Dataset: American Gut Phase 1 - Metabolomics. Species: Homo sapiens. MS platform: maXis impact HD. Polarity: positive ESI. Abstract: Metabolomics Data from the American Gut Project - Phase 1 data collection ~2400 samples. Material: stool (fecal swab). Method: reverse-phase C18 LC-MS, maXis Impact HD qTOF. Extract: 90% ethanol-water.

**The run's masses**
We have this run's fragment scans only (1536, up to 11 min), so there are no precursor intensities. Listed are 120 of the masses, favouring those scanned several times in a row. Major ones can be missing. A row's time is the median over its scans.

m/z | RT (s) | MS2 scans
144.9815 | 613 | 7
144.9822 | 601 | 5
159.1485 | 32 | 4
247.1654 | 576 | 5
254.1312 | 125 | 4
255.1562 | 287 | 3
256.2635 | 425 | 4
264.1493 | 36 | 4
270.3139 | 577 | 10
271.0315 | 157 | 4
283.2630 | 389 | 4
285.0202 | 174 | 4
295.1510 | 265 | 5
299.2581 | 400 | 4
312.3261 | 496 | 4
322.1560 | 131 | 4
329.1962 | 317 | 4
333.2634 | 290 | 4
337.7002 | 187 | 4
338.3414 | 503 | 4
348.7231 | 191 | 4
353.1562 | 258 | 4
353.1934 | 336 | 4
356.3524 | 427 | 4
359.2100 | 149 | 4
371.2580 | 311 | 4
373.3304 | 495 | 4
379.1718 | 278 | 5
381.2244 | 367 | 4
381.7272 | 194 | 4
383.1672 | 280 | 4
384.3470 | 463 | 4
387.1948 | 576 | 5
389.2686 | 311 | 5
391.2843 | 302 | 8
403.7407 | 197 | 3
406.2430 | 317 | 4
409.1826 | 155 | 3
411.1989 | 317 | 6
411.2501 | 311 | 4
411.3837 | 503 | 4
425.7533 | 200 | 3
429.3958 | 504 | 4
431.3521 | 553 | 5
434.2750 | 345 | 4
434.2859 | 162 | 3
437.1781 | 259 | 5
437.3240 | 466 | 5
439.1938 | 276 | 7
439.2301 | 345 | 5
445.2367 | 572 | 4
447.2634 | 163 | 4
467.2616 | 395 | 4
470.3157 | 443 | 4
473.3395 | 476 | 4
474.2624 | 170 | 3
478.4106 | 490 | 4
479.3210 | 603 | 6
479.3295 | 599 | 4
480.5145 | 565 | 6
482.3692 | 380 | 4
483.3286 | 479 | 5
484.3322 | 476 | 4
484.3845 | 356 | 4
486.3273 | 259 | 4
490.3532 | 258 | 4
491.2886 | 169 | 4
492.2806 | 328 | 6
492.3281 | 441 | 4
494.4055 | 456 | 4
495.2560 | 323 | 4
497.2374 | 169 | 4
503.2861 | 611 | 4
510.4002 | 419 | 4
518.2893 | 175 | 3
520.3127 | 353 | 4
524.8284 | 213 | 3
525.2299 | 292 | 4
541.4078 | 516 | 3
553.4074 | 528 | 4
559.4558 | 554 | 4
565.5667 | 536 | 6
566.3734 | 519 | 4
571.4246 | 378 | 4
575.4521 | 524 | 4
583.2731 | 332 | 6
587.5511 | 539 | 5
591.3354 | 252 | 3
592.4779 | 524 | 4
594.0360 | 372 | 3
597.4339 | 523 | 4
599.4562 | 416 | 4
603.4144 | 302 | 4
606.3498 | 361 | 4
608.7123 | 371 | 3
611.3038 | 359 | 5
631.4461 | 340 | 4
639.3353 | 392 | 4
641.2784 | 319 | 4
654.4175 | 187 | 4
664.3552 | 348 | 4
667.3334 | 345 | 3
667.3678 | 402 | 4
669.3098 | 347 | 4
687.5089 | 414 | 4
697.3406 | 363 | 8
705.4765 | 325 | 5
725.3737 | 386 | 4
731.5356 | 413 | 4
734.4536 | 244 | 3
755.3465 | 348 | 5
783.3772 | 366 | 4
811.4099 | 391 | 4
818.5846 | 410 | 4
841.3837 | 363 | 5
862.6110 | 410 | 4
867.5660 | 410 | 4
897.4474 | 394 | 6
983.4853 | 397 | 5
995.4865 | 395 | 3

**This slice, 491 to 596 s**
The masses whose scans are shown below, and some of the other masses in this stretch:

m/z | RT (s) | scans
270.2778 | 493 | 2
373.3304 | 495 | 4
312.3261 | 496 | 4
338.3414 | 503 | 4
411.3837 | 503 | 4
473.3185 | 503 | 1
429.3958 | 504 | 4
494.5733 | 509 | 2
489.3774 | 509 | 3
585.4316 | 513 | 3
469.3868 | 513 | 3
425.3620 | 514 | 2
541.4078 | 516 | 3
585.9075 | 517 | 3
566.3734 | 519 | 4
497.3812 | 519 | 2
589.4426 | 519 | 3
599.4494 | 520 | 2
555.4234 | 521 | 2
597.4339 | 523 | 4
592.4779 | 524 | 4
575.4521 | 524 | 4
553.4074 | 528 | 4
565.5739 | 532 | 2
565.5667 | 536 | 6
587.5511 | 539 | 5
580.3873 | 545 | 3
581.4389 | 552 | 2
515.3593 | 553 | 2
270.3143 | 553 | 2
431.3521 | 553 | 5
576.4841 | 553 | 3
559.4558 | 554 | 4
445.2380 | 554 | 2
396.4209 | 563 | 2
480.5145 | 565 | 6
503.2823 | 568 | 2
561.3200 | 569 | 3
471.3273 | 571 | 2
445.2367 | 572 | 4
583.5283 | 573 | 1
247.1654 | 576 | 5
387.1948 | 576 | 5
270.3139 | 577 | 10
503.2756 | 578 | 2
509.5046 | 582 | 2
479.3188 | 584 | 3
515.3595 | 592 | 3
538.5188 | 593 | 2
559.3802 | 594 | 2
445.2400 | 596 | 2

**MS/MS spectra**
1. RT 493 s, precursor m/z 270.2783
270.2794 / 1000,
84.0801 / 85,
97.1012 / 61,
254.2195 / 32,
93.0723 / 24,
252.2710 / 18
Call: Ion formula C17H36NO+; adduct and structure open.
Assigned peaks:
  270.2794 = precursor
  97.1012 = C7H13+
  84.0801 = C5H10N+
Candidates for C17H35NO [M+H]+, with the chance of each:
  0.08 2-methyl-1-piperidin-2-ylundecan-2-ol, CCCCCCCCCC(C)(O)CC1CCCCN1
  0.92 not listed

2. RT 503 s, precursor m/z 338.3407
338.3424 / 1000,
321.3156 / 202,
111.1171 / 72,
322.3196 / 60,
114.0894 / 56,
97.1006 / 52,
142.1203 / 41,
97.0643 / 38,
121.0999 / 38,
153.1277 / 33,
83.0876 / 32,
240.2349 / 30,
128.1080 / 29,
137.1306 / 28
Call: Ion formula C22H44NO+; adduct and structure open.
Assigned peaks:
  338.3424 = precursor
  321.3156 = C22H41O+ loss of NH3
  153.1277 = C10H17O+
  111.1171 = C8H15+
  97.1006 = C7H13+
  97.0643 = C6H9O+

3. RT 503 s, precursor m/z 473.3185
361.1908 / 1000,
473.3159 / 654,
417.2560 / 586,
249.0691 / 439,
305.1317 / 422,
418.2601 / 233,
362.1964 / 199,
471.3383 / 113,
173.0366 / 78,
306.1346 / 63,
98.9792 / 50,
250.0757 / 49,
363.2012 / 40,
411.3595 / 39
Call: C29H46O3P+; most likely C29H45O3P as [M+H]+. No structure assigned. Class: Benzene and substituted derivatives.
Assigned peaks:
  473.3159 = precursor
  417.2560 = C25H38O3P+ loss of C4H8
  361.1908 = C21H30O3P+
  173.0366 = C7H10O3P+
Candidates for C29H45O3P [M+H]+, with the chance of each:
  0.25 CC(C)(C)c1ccc(OP(C)(=O)Oc2ccc(C(C)(C)C)cc2C(C)(C)C)c(C(C)(C)C)c1
  0.14 bis(2,4-ditert-butylphenyl) methyl phosphite, COP(Oc1ccc(C(C)(C)C)cc1C(C)(C)C)Oc1ccc(C(C)(C)C)cc1C(C)(C)C
  0.11 Cc1cc(C(C)(C)C)c(OP(O)Oc2ccc(C(C)(C)C)cc2C(C)(C)C)c(C(C)(C)C)c1
  0.50 not listed

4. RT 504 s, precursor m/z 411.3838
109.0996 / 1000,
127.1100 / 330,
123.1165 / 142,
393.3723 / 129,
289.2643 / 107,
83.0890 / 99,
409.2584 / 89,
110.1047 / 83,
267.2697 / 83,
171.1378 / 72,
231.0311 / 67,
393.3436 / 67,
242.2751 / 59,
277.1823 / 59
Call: Ion formula C26H51O3+; adduct and structure open. A better scan would help confirm this. Much of the strong signal is not assigned to this ion.

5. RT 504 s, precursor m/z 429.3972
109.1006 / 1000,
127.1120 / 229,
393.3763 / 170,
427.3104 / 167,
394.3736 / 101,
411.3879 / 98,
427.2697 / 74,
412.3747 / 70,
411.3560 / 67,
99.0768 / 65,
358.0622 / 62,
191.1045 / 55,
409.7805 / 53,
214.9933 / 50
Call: Precursor loses 2 H2O to 393.3763. By mass alone: 127.1120 C8H15O+, 109.1006 C8H13+. Candidate ion formulas, none certain: C27H49N4+, score 0.16. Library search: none.

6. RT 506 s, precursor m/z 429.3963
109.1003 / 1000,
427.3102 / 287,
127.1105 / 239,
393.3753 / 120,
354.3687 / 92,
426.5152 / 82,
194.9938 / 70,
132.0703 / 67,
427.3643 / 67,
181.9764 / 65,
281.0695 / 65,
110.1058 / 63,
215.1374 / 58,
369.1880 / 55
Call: Ion formula probably C26H53O4+. A better scan would help confirm this.
Assigned peaks:
  127.1105 = C8H15O+
  109.1003 = C8H13+

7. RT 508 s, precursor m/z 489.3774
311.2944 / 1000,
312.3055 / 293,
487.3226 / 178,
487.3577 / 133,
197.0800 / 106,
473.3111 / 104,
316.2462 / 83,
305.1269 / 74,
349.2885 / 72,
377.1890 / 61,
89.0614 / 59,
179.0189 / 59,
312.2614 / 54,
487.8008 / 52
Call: Ion formula probably C27H53O7+. A better scan would help confirm this.
Assigned peaks:
  311.2944 = C20H39O2+
  197.0800 = C10H13O4+
  179.0189 = C5H7O7+

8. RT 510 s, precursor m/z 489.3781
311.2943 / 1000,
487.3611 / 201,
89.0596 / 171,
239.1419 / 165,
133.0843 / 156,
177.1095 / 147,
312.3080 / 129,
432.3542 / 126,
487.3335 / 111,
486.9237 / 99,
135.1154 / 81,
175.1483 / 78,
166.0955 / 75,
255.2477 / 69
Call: Ion formula probably C27H53O7+.
Assigned peaks:
  311.2943 = C20H39O2+
  239.1419 = C17H19O+
  175.1483 = C13H19+
Candidates for C27H52O7 [M+H]+, with the chance of each:
  0.05 CCCCCCCCCCCCCCCCCC(=O)OCCOCCOCCOCCC(=O)O
  0.04 CCCCCCCCCCCCCCCC(=O)OC1COCCOCCOCCOCCOC1 (in silico)
  0.03 CCCCCCCCCCCCCCCCCC(=O)OCCOCCOCCOCC(=O)OC
  0.88 not listed

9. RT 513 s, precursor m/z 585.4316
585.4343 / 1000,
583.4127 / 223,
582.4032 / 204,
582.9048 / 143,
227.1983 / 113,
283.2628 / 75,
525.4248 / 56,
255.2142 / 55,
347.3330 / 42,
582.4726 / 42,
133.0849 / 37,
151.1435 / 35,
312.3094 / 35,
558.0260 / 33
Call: Ion formula probably C31H62NaO8+. A better scan would help confirm this.

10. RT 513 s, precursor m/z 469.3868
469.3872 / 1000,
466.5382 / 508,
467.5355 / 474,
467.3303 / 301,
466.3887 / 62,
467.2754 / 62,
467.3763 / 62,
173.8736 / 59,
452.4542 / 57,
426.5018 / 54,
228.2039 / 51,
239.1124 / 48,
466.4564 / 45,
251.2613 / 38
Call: Ion formula probably C26H54NaO5+. This ion alone may not settle the call. Much of the strong signal is not assigned to this ion.

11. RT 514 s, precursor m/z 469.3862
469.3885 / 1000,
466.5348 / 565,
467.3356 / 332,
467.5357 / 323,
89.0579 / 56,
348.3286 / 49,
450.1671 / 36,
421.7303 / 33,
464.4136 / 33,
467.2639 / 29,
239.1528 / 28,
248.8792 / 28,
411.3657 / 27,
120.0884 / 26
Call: Ion formula probably C26H54NaO5+. This ion alone may not settle the call. Much of the strong signal is not assigned to this ion.

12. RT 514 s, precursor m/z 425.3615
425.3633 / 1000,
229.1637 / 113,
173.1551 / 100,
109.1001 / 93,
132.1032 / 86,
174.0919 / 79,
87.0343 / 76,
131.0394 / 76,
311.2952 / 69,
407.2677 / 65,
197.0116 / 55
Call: Ion formula probably C26H49O4+. A better scan would help confirm this.

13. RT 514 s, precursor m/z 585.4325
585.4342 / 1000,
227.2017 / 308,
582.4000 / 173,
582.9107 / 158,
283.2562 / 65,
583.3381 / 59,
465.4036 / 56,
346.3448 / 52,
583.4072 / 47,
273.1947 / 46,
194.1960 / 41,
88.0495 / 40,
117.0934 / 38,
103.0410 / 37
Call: Ion formula probably C31H62NaO8+. A better scan would help confirm this.

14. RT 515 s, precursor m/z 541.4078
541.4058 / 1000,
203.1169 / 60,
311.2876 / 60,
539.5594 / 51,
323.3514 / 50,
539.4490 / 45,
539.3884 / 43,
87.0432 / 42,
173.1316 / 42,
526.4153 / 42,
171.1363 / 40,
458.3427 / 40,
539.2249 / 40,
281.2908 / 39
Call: Ion formula probably C29H58NaO7+. This ion alone may not settle the call.

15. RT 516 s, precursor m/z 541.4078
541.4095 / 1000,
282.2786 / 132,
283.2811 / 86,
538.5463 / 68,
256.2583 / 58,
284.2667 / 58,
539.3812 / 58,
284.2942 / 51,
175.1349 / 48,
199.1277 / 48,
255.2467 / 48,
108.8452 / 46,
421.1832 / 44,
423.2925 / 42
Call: Ion formula probably C29H58NaO7+. This ion alone may not settle the call.

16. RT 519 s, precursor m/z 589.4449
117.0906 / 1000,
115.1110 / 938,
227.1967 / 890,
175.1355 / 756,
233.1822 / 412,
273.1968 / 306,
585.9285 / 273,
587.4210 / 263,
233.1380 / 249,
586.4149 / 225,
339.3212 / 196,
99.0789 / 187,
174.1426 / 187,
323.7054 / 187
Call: Ion formula probably C36H61O6+. A better scan would help confirm this.

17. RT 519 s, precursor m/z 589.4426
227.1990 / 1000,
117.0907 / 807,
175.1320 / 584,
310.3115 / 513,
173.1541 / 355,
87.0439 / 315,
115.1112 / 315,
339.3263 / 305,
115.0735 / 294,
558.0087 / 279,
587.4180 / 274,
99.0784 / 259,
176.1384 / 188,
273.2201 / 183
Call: Ion formula probably C36H61O6+. A better scan would help confirm this.
Assigned peaks:
  339.3263 = C22H43O2+
  273.2201 = C19H29O+
  227.1990 = C14H27O2+
  175.1320 = C9H19O3+
  173.1541 = C10H21O2+
  117.0907 = C6H13O2+
  115.1112 = C7H15O+
  87.0439 = C4H7O2+

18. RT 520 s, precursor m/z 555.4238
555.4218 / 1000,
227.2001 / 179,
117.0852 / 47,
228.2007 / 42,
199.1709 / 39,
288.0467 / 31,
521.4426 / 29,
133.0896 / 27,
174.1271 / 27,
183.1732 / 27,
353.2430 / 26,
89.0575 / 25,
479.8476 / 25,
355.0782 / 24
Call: Ion formula C30H60NaO7+; adduct and structure open. A better scan would help confirm this.

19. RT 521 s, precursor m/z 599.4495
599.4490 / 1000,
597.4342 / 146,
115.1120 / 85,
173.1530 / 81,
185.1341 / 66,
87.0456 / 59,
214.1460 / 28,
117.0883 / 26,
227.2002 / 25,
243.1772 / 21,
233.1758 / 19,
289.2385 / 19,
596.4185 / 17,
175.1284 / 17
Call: Ion formula probably C32H64NaO8+. This ion alone may not settle the call.

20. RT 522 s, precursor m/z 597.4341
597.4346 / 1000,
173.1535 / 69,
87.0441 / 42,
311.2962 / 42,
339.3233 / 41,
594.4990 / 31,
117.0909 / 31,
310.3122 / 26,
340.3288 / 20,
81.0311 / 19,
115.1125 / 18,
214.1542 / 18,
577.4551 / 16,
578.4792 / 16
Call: Ion formula probably C32H62NaO8+. This ion alone may not settle the call.

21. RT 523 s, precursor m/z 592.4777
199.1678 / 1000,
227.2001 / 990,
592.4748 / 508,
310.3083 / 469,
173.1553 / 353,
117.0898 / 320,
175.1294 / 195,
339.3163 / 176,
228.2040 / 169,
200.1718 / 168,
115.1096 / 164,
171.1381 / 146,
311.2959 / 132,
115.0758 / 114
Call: Ion formula probably C32H66NO8+. A better scan would help confirm this.
Assigned peaks:
  592.4748 = precursor
  310.3083 = C20H40NO+
  227.2001 = C14H27O2+
  199.1678 = C12H23O2+
  171.1381 = C10H19O2+
  117.0898 = C6H13O2+
  115.0758 = C6H11O2+

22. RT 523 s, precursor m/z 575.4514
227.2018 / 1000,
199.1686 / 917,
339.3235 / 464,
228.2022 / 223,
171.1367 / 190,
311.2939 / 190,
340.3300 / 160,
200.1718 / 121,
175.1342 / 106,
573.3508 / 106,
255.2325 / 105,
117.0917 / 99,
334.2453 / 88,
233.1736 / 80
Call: Ion formula probably C32H63O8+.
Assigned peaks:
  339.3235 = C22H43O2+
  311.2939 = C20H39O2+
  255.2325 = C16H31O2+
  233.1736 = C12H25O4+
  199.1686 = C12H23O2+
  171.1367 = C10H19O2+
  117.0917 = C6H13O2+
Candidates for C32H62O8 [M+H]+, with the chance of each:
  0.46 CCCCCCCCCCCC(=O)OCCOCCOCCOCCOCCOC(=O)CCCCCCCCC
  0.54 not listed

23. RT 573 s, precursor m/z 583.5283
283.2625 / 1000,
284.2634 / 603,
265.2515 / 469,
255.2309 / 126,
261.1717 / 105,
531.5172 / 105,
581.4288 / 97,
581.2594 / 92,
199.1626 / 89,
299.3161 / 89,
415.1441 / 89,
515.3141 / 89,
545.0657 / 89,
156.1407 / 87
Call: Ion formula C36H71O5+; adduct and structure open.
Assigned peaks:
  283.2625 = C18H35O2+
  265.2515 = C18H33O+
  255.2309 = C16H31O2+
Candidates for C36H70O5 [M+H]+, with the chance of each:
  0.10 2-(2-hexadecanoyloxyethoxy)ethyl hexadecanoate, CCCCCCCCCCCCCCCC(=O)OCCOCCOC(=O)CCCCCCCCCCCCCCC
  0.06 12-(12-hydroxyoctadecanoyloxy)octadecanoic acid, CCCCCCC(O)CCCCCCCCCCC(=O)OC(CCCCCC)CCCCCCCCCCC(=O)O
  0.84 not listed

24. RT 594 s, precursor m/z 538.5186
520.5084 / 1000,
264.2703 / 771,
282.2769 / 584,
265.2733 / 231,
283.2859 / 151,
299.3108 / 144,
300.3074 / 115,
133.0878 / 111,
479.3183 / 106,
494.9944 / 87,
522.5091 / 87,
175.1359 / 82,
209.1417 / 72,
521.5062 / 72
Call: ceramide; Cer 18:1;O2/16:0; C34H67NO3; [M+H]+.
Assigned peaks:
  520.5084 = C34H66NO2+ loss of H2O
  282.2769 = C18H36NO+

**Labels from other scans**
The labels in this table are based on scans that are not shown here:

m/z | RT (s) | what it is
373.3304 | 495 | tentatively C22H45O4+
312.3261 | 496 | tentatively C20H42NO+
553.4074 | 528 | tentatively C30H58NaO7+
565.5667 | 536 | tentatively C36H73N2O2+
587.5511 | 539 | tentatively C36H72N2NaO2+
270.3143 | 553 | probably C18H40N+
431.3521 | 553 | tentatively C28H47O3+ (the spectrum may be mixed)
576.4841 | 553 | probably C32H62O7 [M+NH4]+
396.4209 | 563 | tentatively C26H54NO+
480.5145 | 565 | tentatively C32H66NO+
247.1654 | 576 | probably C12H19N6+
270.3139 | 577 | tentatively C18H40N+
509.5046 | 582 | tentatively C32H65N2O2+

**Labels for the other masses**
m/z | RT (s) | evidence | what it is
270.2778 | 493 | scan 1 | C17H36NO+
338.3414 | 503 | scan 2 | C22H44NO+
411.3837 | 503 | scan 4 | probably C26H51O3+ (the spectrum may be mixed)
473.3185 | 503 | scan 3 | probably C29H45O3P [M+H]+
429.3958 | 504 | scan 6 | tentatively C26H53O4+
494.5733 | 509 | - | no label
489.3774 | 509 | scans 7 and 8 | tentatively C27H53O7+
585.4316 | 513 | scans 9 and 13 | tentatively C31H62NaO8+
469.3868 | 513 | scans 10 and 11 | tentatively C26H54NaO5+ (the spectrum may be mixed)
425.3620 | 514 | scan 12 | tentatively C26H49O4+
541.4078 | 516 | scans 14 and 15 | tentatively C29H58NaO7+
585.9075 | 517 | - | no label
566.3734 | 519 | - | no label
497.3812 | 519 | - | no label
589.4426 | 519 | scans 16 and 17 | tentatively C36H61O6+
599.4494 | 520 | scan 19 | tentatively C32H64NaO8+
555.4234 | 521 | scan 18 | probably C30H60NaO7+
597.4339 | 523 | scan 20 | tentatively C32H62NaO8+
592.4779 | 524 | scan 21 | tentatively C32H66NO8+
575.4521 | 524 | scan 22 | tentatively C32H63O8+
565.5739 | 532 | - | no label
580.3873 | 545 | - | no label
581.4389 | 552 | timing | probably [M+Na]+ of the molecule that gives 576.4841 (C32H62O7)
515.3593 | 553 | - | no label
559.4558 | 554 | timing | probably [M+H]+ of the molecule that gives 576.4841 (C32H62O7)
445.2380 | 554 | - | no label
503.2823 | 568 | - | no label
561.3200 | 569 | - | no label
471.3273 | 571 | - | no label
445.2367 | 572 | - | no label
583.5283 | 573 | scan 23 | C36H71O5+
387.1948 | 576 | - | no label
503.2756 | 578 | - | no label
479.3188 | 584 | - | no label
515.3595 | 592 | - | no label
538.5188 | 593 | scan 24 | Cer 18:1;O2/16:0, C34H67NO3 [M+H]+
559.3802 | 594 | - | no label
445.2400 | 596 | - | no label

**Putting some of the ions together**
- At 553 s, 3 masses probably come from one molecule, C32H62O7: 576.4841 [M+NH4]+, 559.4558 [M+H]+ and 581.4389 [M+Na]+.